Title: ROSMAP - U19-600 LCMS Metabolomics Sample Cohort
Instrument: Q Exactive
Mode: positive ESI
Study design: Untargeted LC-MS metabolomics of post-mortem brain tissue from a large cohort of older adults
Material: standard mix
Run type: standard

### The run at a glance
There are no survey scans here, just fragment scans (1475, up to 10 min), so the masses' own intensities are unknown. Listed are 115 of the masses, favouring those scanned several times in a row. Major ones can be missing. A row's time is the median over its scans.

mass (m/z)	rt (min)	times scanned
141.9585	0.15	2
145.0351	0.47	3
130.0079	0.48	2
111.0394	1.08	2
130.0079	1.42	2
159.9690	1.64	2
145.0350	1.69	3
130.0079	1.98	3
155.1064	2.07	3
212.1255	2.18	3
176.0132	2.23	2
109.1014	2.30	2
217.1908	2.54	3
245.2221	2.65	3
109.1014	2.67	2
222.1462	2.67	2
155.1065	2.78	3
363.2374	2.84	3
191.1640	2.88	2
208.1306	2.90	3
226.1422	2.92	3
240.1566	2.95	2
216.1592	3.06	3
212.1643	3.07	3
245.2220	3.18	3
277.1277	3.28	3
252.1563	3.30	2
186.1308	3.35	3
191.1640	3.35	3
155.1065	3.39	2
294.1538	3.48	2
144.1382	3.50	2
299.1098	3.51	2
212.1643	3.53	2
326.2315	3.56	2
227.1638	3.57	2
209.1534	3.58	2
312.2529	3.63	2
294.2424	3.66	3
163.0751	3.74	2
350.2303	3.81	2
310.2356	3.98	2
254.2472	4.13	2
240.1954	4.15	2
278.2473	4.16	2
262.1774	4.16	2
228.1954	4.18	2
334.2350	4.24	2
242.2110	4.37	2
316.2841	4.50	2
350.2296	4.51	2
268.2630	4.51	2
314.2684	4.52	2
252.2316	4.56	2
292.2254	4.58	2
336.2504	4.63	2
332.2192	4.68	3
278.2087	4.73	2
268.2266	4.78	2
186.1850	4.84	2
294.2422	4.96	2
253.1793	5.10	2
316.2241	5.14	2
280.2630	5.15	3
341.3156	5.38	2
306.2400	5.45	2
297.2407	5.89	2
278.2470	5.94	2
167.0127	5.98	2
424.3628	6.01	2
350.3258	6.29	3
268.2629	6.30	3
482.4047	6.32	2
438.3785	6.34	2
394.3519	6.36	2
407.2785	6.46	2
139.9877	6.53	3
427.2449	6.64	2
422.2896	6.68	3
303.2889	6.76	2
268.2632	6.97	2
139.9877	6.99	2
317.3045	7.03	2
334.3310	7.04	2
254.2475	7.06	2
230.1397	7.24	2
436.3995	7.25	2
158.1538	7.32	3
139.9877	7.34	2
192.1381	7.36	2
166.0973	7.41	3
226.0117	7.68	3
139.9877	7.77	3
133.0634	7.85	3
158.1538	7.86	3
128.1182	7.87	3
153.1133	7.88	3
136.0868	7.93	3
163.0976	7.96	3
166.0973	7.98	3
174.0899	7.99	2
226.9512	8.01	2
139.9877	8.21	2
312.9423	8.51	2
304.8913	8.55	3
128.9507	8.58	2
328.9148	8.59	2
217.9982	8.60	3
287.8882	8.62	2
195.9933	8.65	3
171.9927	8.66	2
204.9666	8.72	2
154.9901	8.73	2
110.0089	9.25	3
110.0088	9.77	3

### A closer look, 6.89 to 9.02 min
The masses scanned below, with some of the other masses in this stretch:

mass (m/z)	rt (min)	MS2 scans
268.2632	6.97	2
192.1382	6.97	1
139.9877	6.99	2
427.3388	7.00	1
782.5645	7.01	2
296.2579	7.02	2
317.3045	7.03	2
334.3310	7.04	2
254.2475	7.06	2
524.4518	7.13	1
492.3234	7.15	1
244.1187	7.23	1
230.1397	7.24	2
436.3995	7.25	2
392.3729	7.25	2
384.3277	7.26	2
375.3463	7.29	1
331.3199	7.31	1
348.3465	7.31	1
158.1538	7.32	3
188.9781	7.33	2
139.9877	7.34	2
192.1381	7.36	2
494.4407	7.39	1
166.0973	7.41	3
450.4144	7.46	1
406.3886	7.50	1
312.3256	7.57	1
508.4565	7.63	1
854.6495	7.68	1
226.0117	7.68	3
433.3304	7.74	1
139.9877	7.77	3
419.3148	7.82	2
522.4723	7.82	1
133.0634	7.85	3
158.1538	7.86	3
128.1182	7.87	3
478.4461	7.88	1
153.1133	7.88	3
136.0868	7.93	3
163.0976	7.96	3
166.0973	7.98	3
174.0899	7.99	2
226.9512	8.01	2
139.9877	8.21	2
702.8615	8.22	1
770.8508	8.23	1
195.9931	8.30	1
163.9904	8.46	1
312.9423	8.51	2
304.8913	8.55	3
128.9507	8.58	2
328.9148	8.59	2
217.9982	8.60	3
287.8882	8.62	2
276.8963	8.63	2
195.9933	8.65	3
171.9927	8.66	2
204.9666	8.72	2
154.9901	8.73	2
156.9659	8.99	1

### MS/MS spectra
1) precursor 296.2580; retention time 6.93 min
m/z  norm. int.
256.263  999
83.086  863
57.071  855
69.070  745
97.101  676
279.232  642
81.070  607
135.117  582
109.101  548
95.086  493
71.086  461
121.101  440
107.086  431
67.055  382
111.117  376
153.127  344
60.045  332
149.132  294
Composition C18H34NO2+; not identified further.
Assigned peaks:
- 279.232 C18H31O2+ (NH3 lost)
- 153.127 C10H17O+
- 149.132 C11H17+
- 135.117 C10H15+
- 121.101 C9H13+
- 111.117 C8H15+
- 109.101 C8H13+
- 107.086 C8H11+
- 97.101 C7H13+
- 95.086 C7H11+
- 83.086 C6H11+
- 81.070 C6H9+
- 71.086 C5H11+
- 69.070 C5H9+
- 67.055 C5H7+
- 60.045 C2H6NO+
- 57.071 C4H9+

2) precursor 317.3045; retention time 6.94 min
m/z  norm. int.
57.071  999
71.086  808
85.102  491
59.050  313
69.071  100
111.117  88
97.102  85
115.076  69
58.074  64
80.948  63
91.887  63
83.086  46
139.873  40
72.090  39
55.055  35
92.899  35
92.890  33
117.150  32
Ion C19H41O3+, likely [M+H]+ of C19H40O3; structure open.
Assigned peaks:
- 115.076 C6H11O2+
- 111.117 C8H15+
- 97.102 C7H13+
- 85.102 C6H13+
- 83.086 C6H11+
- 71.086 C5H11+
- 69.071 C5H9+
- 59.050 C3H7O+
- 57.071 C4H9+

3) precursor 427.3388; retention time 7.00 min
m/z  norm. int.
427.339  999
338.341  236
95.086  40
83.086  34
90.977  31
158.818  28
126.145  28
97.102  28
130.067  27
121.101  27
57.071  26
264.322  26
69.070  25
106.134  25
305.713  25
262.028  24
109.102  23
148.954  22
Ion formula probably C23H48NaO5+. Another ion of the same compound would help confirm this.

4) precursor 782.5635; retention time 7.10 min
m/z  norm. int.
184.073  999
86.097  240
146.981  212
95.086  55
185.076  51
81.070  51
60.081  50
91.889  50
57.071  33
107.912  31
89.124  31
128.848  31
Composition C42H82NNaO8P+; not identified further. Class: Glycerophospholipids.
Assigned peaks:
- 146.981 C2H5NaO4P+
- 95.086 C7H11+
- 86.097 C5H12N+
- 81.070 C6H9+
- 60.081 C3H10N+

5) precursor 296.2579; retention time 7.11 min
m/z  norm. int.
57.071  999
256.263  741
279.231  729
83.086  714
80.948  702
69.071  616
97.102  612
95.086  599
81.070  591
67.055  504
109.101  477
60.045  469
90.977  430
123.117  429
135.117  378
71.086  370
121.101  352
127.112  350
Composition C18H34NO2+; not identified further.
Assigned peaks:
- 279.231 C18H31O2+ (NH3 lost)
- 135.117 C10H15+
- 127.112 C8H15O+
- 123.117 C9H15+
- 121.101 C9H13+
- 109.101 C8H13+
- 97.102 C7H13+
- 95.086 C7H11+
- 83.086 C6H11+
- 81.070 C6H9+
- 71.086 C5H11+
- 69.071 C5H9+
- 67.055 C5H7+
- 60.045 C2H6NO+
- 57.071 C4H9+

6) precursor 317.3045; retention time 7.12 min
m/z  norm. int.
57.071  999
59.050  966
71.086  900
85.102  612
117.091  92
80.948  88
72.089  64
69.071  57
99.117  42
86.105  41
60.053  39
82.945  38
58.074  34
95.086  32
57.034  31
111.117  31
Ion C19H41O3+, likely [M+H]+ of C19H40O3; structure open.
Assigned peaks:
- 117.091 C6H13O2+
- 99.117 C7H15+
- 85.102 C6H13+
- 71.086 C5H11+
- 69.071 C5H9+
- 59.050 C3H7O+
- 57.071 C4H9+

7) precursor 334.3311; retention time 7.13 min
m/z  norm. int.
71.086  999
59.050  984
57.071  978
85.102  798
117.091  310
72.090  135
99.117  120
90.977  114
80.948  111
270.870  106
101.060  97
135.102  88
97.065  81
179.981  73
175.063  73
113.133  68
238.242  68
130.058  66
Elutes with scan 2, and together they fit one molecule, C19H40O3, as [M+H]+ there and [M+NH4]+ here. That would make the ion C19H44NO3+.
Assigned peaks:
- 135.102 C6H15O3+
- 117.091 C6H13O2+
- 113.133 C8H17+
- 101.060 C5H9O2+
- 99.117 C7H15+
- 97.065 C6H9O+
- 85.102 C6H13+
- 71.086 C5H11+
- 59.050 C3H7O+
- 57.071 C4H9+

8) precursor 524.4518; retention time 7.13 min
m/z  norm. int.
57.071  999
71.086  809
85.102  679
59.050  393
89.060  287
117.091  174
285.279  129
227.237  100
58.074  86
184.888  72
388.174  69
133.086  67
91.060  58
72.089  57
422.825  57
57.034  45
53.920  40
Ion C28H62NO7+, likely [M+NH4]+ of C28H58O7; structure open. Class: Organooxygen compounds.
Assigned peaks:
- 285.279 C18H37O2+
- 227.237 C15H31O+
- 117.091 C6H13O2+
- 85.102 C6H13+
- 71.086 C5H11+
- 59.050 C3H7O+
- 57.071 C4H9+
- 57.034 C3H5O+
Possible structures for C28H58O7 [M+NH4]+ (probability):
- CCCCCCCCCCCCOCC(C)OCC(C)OCC(C)OCC(C)OCCOCCO: 0.12
- CCCCCCCCCCOCC(C)OCC(C)OCC(C)OCC(C)OCC(C)OCC(C)O (in silico): 0.09
- other: 0.79

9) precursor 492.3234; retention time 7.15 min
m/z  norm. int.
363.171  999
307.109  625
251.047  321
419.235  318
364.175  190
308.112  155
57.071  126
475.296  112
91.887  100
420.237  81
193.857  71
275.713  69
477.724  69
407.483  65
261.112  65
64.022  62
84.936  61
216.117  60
Tentatively bis(2,4-ditert-butylphenyl) hydrogen phosphate, CC(C)(C)c1ccc(OP(=O)(O)Oc2ccc(C(C)(C)C)cc2C(C)(C)C)c(C(C)(C)C)c1 (C28H43O4P, [M+NH4]+). Class: Organic phosphoric acids and derivatives.
Assigned peaks:
- 475.296 C28H44O4P+ (NH3 lost)
- 419.235 C24H36O4P+ (C4H11N lost)
- 363.171 C20H28O4P+
- 307.109 C16H20O4P+
- 251.047 C12H12O4P+
- 57.071 C4H9+
Possible structures for C28H43O4P [M+NH4]+ (probability):
- bis(2,4-ditert-butylphenyl) hydrogen phosphate, CC(C)(C)c1ccc(OP(=O)(O)Oc2ccc(C(C)(C)C)cc2C(C)(C)C)c(C(C)(C)C)c1: 0.61
- bis(2,6-ditert-butylphenyl) hydrogen phosphate, CC(C)(C)c1cccc(C(C)(C)C)c1OP(=O)(O)Oc1c(C(C)(C)C)cccc1C(C)(C)C: 0.04
- bis(3,5-ditert-butylphenyl) hydrogen phosphate, CC(C)(C)c1cc(OP(=O)(O)Oc2cc(C(C)(C)C)cc(C(C)(C)C)c2)cc(C(C)(C)C)c1: 0.03
- other: 0.32

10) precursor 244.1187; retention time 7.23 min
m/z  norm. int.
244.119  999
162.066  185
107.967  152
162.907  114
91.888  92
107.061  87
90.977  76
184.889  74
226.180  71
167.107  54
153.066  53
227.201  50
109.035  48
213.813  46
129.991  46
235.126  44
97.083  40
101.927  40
By mass alone: 167.107 C10H15O2+, 107.061 C6H7N2+. Formula: undetermined. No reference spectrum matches.

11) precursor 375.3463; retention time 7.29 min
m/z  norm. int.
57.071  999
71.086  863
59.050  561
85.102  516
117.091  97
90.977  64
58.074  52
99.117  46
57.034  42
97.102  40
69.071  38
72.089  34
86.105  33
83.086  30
Ion C22H47O4+, likely [M+H]+ of C22H46O4; structure open.
Assigned peaks:
- 117.091 C6H13O2+
- 99.117 C7H15+
- 97.102 C7H13+
- 85.102 C6H13+
- 71.086 C5H11+
- 59.050 C3H7O+
- 57.071 C4H9+
- 57.034 C3H5O+
Possible structures for C22H46O4 [M+H]+ (probability):
- 2-[2-[2-(11-methyldodecoxy)propoxy]propoxy]propan-1-ol, CC(C)CCCCCCCCCCOC(C)COC(C)COC(C)CO: 0.09
- CCCCCCCCCCCCCOCC(C)OCC(C)OCC(C)O (in silico): 0.07
- other: 0.84

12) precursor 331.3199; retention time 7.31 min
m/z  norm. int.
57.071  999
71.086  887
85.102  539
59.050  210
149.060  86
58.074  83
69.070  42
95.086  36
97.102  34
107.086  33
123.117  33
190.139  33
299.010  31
Ion C20H43O3+, likely [M+H]+ of C20H42O3; structure open.
Assigned peaks:
- 85.102 C6H13+
- 71.086 C5H11+
- 69.070 C5H9+
- 59.050 C3H7O+
- 57.071 C4H9+

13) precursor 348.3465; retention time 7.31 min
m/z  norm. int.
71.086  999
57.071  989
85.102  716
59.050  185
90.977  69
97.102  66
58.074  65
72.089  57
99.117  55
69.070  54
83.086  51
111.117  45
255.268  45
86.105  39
Appears at about the same time as scan 12, and the two masses fit one molecule, C20H42O3, as [M+H]+ there and [M+NH4]+ here. The ion is then C20H46NO3+.
Assigned peaks:
- 255.268 C17H35O+
- 111.117 C8H15+
- 99.117 C7H15+
- 97.102 C7H13+
- 85.102 C6H13+
- 83.086 C6H11+
- 71.086 C5H11+
- 69.070 C5H9+
- 59.050 C3H7O+
- 57.071 C4H9+

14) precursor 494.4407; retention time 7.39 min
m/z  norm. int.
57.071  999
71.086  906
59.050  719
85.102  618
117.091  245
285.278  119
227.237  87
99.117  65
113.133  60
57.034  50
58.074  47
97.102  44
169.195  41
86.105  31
Ion C27H60NO6+, likely [M+NH4]+ of C27H56O6; structure open. Class: Organooxygen compounds.
Assigned peaks:
- 227.237 C15H31O+
- 169.195 C12H25+
- 117.091 C6H13O2+
- 113.133 C8H17+
- 99.117 C7H15+
- 97.102 C7H13+
- 85.102 C6H13+
- 71.086 C5H11+
- 59.050 C3H7O+
- 57.071 C4H9+
- 57.034 C3H5O+
Possible structures for C27H56O6 [M+NH4]+ (probability):
- CCCCCCCCCCCCOCC(C)OCC(C)OCC(C)OCC(C)OCC(C)O (in silico): 0.19
- CCCCCCCCCCCCOC(C)COC(C)COC(C)COC(C)COC(C)CO: 0.12
- other: 0.69

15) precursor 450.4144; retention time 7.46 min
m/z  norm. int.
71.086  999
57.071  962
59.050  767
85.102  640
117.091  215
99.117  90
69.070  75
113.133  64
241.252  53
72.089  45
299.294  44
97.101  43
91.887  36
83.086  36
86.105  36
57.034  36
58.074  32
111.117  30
Ion C25H56NO5+, likely [M+NH4]+ of C25H52O5; structure open.
Assigned peaks:
- 117.091 C6H13O2+
- 113.133 C8H17+
- 99.117 C7H15+
- 97.101 C7H13+
- 85.102 C6H13+
- 71.086 C5H11+
- 69.070 C5H9+
- 59.050 C3H7O+
- 57.071 C4H9+
Possible structures for C25H52O5 [M+NH4]+ (probability):
- CCCCCCCCCCCCCOCC(C)OCC(C)OCC(C)OCC(C)O (in silico): 0.19
- other: 0.81

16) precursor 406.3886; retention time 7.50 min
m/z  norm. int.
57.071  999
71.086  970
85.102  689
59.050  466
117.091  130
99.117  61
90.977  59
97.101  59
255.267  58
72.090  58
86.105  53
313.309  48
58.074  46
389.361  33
Tentatively CCCCCCCCCCCCCCOCC(C)OCC(C)OCC(C)O or a related isomer (C23H48O4, [M+NH4]+).
Assigned peaks:
- 117.091 C6H13O2+
- 99.117 C7H15+
- 97.101 C7H13+
- 85.102 C6H13+
- 71.086 C5H11+
- 59.050 C3H7O+
- 57.071 C4H9+
Possible structures for C23H48O4 [M+NH4]+ (probability):
- CCCCCCCCCCCCCCOCC(C)OCC(C)OCC(C)O: 0.30
- 2-[2-(2-tetradecoxypropoxy)propoxy]propan-1-ol, CCCCCCCCCCCCCCOC(C)COC(C)COC(C)CO: 0.04
- other: 0.66

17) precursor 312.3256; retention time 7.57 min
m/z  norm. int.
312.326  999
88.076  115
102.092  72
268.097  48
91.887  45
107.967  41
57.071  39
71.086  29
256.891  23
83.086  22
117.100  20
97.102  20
Ion C20H42NO+, likely [M+H]+ of C20H41NO; structure open.
Assigned peaks:
- 312.326 precursor
- 102.092 C5H12NO+
- 97.102 C7H13+
- 88.076 C4H10NO+
- 83.086 C6H11+
- 71.086 C5H11+
- 57.071 C4H9+
Possible structures for C20H41NO [M+H]+ (probability):
- 4-hexadecylmorpholine, CCCCCCCCCCCCCCCCN1CCOCC1: 0.46
- Icosanamide, CCCCCCCCCCCCCCCCCCCC(N)=O: 0.25
- other: 0.29

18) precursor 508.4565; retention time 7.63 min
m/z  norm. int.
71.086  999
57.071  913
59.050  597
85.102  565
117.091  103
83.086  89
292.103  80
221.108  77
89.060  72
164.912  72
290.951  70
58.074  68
Ion C28H62NO6+, likely [M+NH4]+ of C28H58O6; structure open.
Assigned peaks:
- 117.091 C6H13O2+
- 85.102 C6H13+
- 83.086 C6H11+
- 71.086 C5H11+
- 59.050 C3H7O+
- 57.071 C4H9+
Possible structures for C28H58O6 [M+NH4]+ (probability):
- CCCCCCCCCCCCCOCC(C)OCC(C)OCC(C)OCC(C)OCC(C)O (in silico): 0.09
- CCCCCCCCCCCCCCCCOCC(C)OCC(C)OCCOCCOCCO (in silico): 0.04
- other: 0.87

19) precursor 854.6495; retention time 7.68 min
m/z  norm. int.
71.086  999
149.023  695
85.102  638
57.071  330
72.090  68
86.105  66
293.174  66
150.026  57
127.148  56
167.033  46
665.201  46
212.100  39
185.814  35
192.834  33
Ion C52H88NO8+, likely [2M+NH4]+ of C26H42O4; structure open. Class: Benzene and substituted derivatives. Another ion of the same compound would help confirm this.
Assigned peaks:
- 293.174 C17H25O4+
- 167.033 C8H7O4+
- 149.023 C8H5O3+
- 127.148 C9H19+
- 85.102 C6H13+
- 71.086 C5H11+
- 57.071 C4H9+

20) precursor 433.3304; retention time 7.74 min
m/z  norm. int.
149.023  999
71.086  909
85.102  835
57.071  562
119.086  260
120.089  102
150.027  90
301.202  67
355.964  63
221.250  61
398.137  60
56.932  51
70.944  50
Ion C27H45O4+, likely [M+H]+ of C27H44O4; structure open. Class: Benzene and substituted derivatives.
Assigned peaks:
- 149.023 C8H5O3+
- 119.086 C9H11+
- 85.102 C6H13+
- 71.086 C5H11+
- 57.071 C4H9+
Possible structures for C27H44O4 [M+H]+ (probability):
- CC(C)CCCCCCCOC(=O)c1ccccc1C(=O)OCCCCCCC(C)C: 0.14
- 2-O-decyl 1-O-nonyl benzene-1,2-dicarboxylate, CCCCCCCCCCOC(=O)c1ccccc1C(=O)OCCCCCCCCC: 0.09
- other: 0.77

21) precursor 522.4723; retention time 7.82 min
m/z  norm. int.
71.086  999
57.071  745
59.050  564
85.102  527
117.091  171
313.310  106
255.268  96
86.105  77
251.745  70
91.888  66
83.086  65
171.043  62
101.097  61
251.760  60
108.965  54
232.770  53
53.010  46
Ion C29H64NO6+, likely [M+NH4]+ of C29H60O6; structure open. Class: Organooxygen compounds.
Assigned peaks:
- 255.268 C17H35O+
- 117.091 C6H13O2+
- 101.097 C6H13O+
- 85.102 C6H13+
- 83.086 C6H11+
- 71.086 C5H11+
- 59.050 C3H7O+
- 57.071 C4H9+
Possible structures for C29H60O6 [M+NH4]+ (probability):
- CCCCCCCCCCCCCCOCC(C)OCC(C)OCC(C)OCC(C)OCC(C)O (in silico): 0.15
- other: 0.85

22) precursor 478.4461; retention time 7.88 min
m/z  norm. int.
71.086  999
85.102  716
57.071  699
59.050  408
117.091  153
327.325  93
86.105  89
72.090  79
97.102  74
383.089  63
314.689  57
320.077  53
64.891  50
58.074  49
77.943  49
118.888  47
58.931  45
By mass alone: 117.091 C6H13O2+, 97.102 C7H13+, 85.102 C6H13+, 71.086 C5H11+. Formula: undetermined. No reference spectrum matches.

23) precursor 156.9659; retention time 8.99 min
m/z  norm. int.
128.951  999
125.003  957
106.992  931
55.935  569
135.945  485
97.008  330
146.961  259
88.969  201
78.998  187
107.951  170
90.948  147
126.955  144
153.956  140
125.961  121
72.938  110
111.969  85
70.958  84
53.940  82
Reads as inorganic or metal-containing ion.

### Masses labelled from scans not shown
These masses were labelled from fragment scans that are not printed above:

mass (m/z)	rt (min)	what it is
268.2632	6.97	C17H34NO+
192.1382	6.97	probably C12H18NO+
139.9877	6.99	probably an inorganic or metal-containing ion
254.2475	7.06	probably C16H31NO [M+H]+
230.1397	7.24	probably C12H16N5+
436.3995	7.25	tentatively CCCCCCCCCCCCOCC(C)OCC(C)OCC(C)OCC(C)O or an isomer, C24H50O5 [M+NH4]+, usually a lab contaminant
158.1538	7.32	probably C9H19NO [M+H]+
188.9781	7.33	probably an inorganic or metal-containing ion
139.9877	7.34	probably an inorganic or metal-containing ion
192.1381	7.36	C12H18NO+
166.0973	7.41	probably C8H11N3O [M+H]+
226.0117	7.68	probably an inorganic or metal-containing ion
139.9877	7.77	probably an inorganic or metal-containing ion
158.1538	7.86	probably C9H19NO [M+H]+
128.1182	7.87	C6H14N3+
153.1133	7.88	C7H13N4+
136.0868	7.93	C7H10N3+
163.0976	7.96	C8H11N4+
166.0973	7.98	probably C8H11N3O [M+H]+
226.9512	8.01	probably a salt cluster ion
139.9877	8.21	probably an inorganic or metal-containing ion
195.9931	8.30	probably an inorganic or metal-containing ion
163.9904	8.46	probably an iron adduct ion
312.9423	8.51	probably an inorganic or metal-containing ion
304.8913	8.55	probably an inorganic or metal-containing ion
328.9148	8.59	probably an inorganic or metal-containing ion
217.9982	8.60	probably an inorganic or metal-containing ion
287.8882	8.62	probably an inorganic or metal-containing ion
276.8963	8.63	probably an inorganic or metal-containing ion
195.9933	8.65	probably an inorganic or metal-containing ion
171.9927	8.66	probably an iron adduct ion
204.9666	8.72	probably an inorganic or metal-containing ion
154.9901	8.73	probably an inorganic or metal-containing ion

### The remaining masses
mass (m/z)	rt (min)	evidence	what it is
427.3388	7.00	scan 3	tentatively C23H48NaO5+
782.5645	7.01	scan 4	C42H82NNaO8P+
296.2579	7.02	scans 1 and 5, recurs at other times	C18H34NO2+ (perhaps background, or a peak's tail)
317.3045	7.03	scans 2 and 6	probably C19H40O3 [M+H]+
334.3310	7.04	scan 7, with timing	probably [M+NH4]+ of the molecule that gives 317.3045 (C19H40O3)
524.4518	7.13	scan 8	probably C28H58O7 [M+NH4]+, in a PEG-type series, so probably a contaminant
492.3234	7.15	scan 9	tentatively bis(2,4-ditert-butylphenyl) hydrogen phosphate, C28H43O4P [M+NH4]+, usually a lab contaminant
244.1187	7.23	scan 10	not assigned
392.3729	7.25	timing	probably [M+NH4]+ of the molecule that gives 375.3463 (C22H46O4)
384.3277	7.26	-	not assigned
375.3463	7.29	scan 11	probably C22H46O4 [M+H]+
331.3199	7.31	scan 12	probably C20H42O3 [M+H]+
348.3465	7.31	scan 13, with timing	probably [M+NH4]+ of the molecule that gives 331.3199 (C20H42O3)
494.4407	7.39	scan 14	probably C27H56O6 [M+NH4]+
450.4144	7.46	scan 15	probably C25H52O5 [M+NH4]+
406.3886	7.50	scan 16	tentatively CCCCCCCCCCCCCCOCC(C)OCC(C)OCC(C)O or an isomer, C23H48O4 [M+NH4]+, usually a lab contaminant
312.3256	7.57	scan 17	probably C20H41NO [M+H]+
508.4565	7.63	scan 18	probably C28H58O6 [M+NH4]+
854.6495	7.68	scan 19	probably C26H42O4 [2M+NH4]+
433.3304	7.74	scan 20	probably C27H44O4 [M+H]+
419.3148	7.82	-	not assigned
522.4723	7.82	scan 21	probably C29H60O6 [M+NH4]+
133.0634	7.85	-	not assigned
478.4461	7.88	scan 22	not assigned
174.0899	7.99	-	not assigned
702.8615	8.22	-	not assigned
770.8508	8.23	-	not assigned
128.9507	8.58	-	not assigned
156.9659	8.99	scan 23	probably an inorganic or metal-containing ion

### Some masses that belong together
- At 7.03 min, 2 masses probably come from one molecule, C19H40O3: 317.3045 [M+H]+ and 334.3310 [M+NH4]+.
- At 7.29 min, 2 masses probably come from one molecule, C22H46O4: 375.3463 [M+H]+ and 392.3729 [M+NH4]+.
- At 7.31 min, 2 masses probably come from one molecule, C20H42O3: 331.3199 [M+H]+ and 348.3465 [M+NH4]+.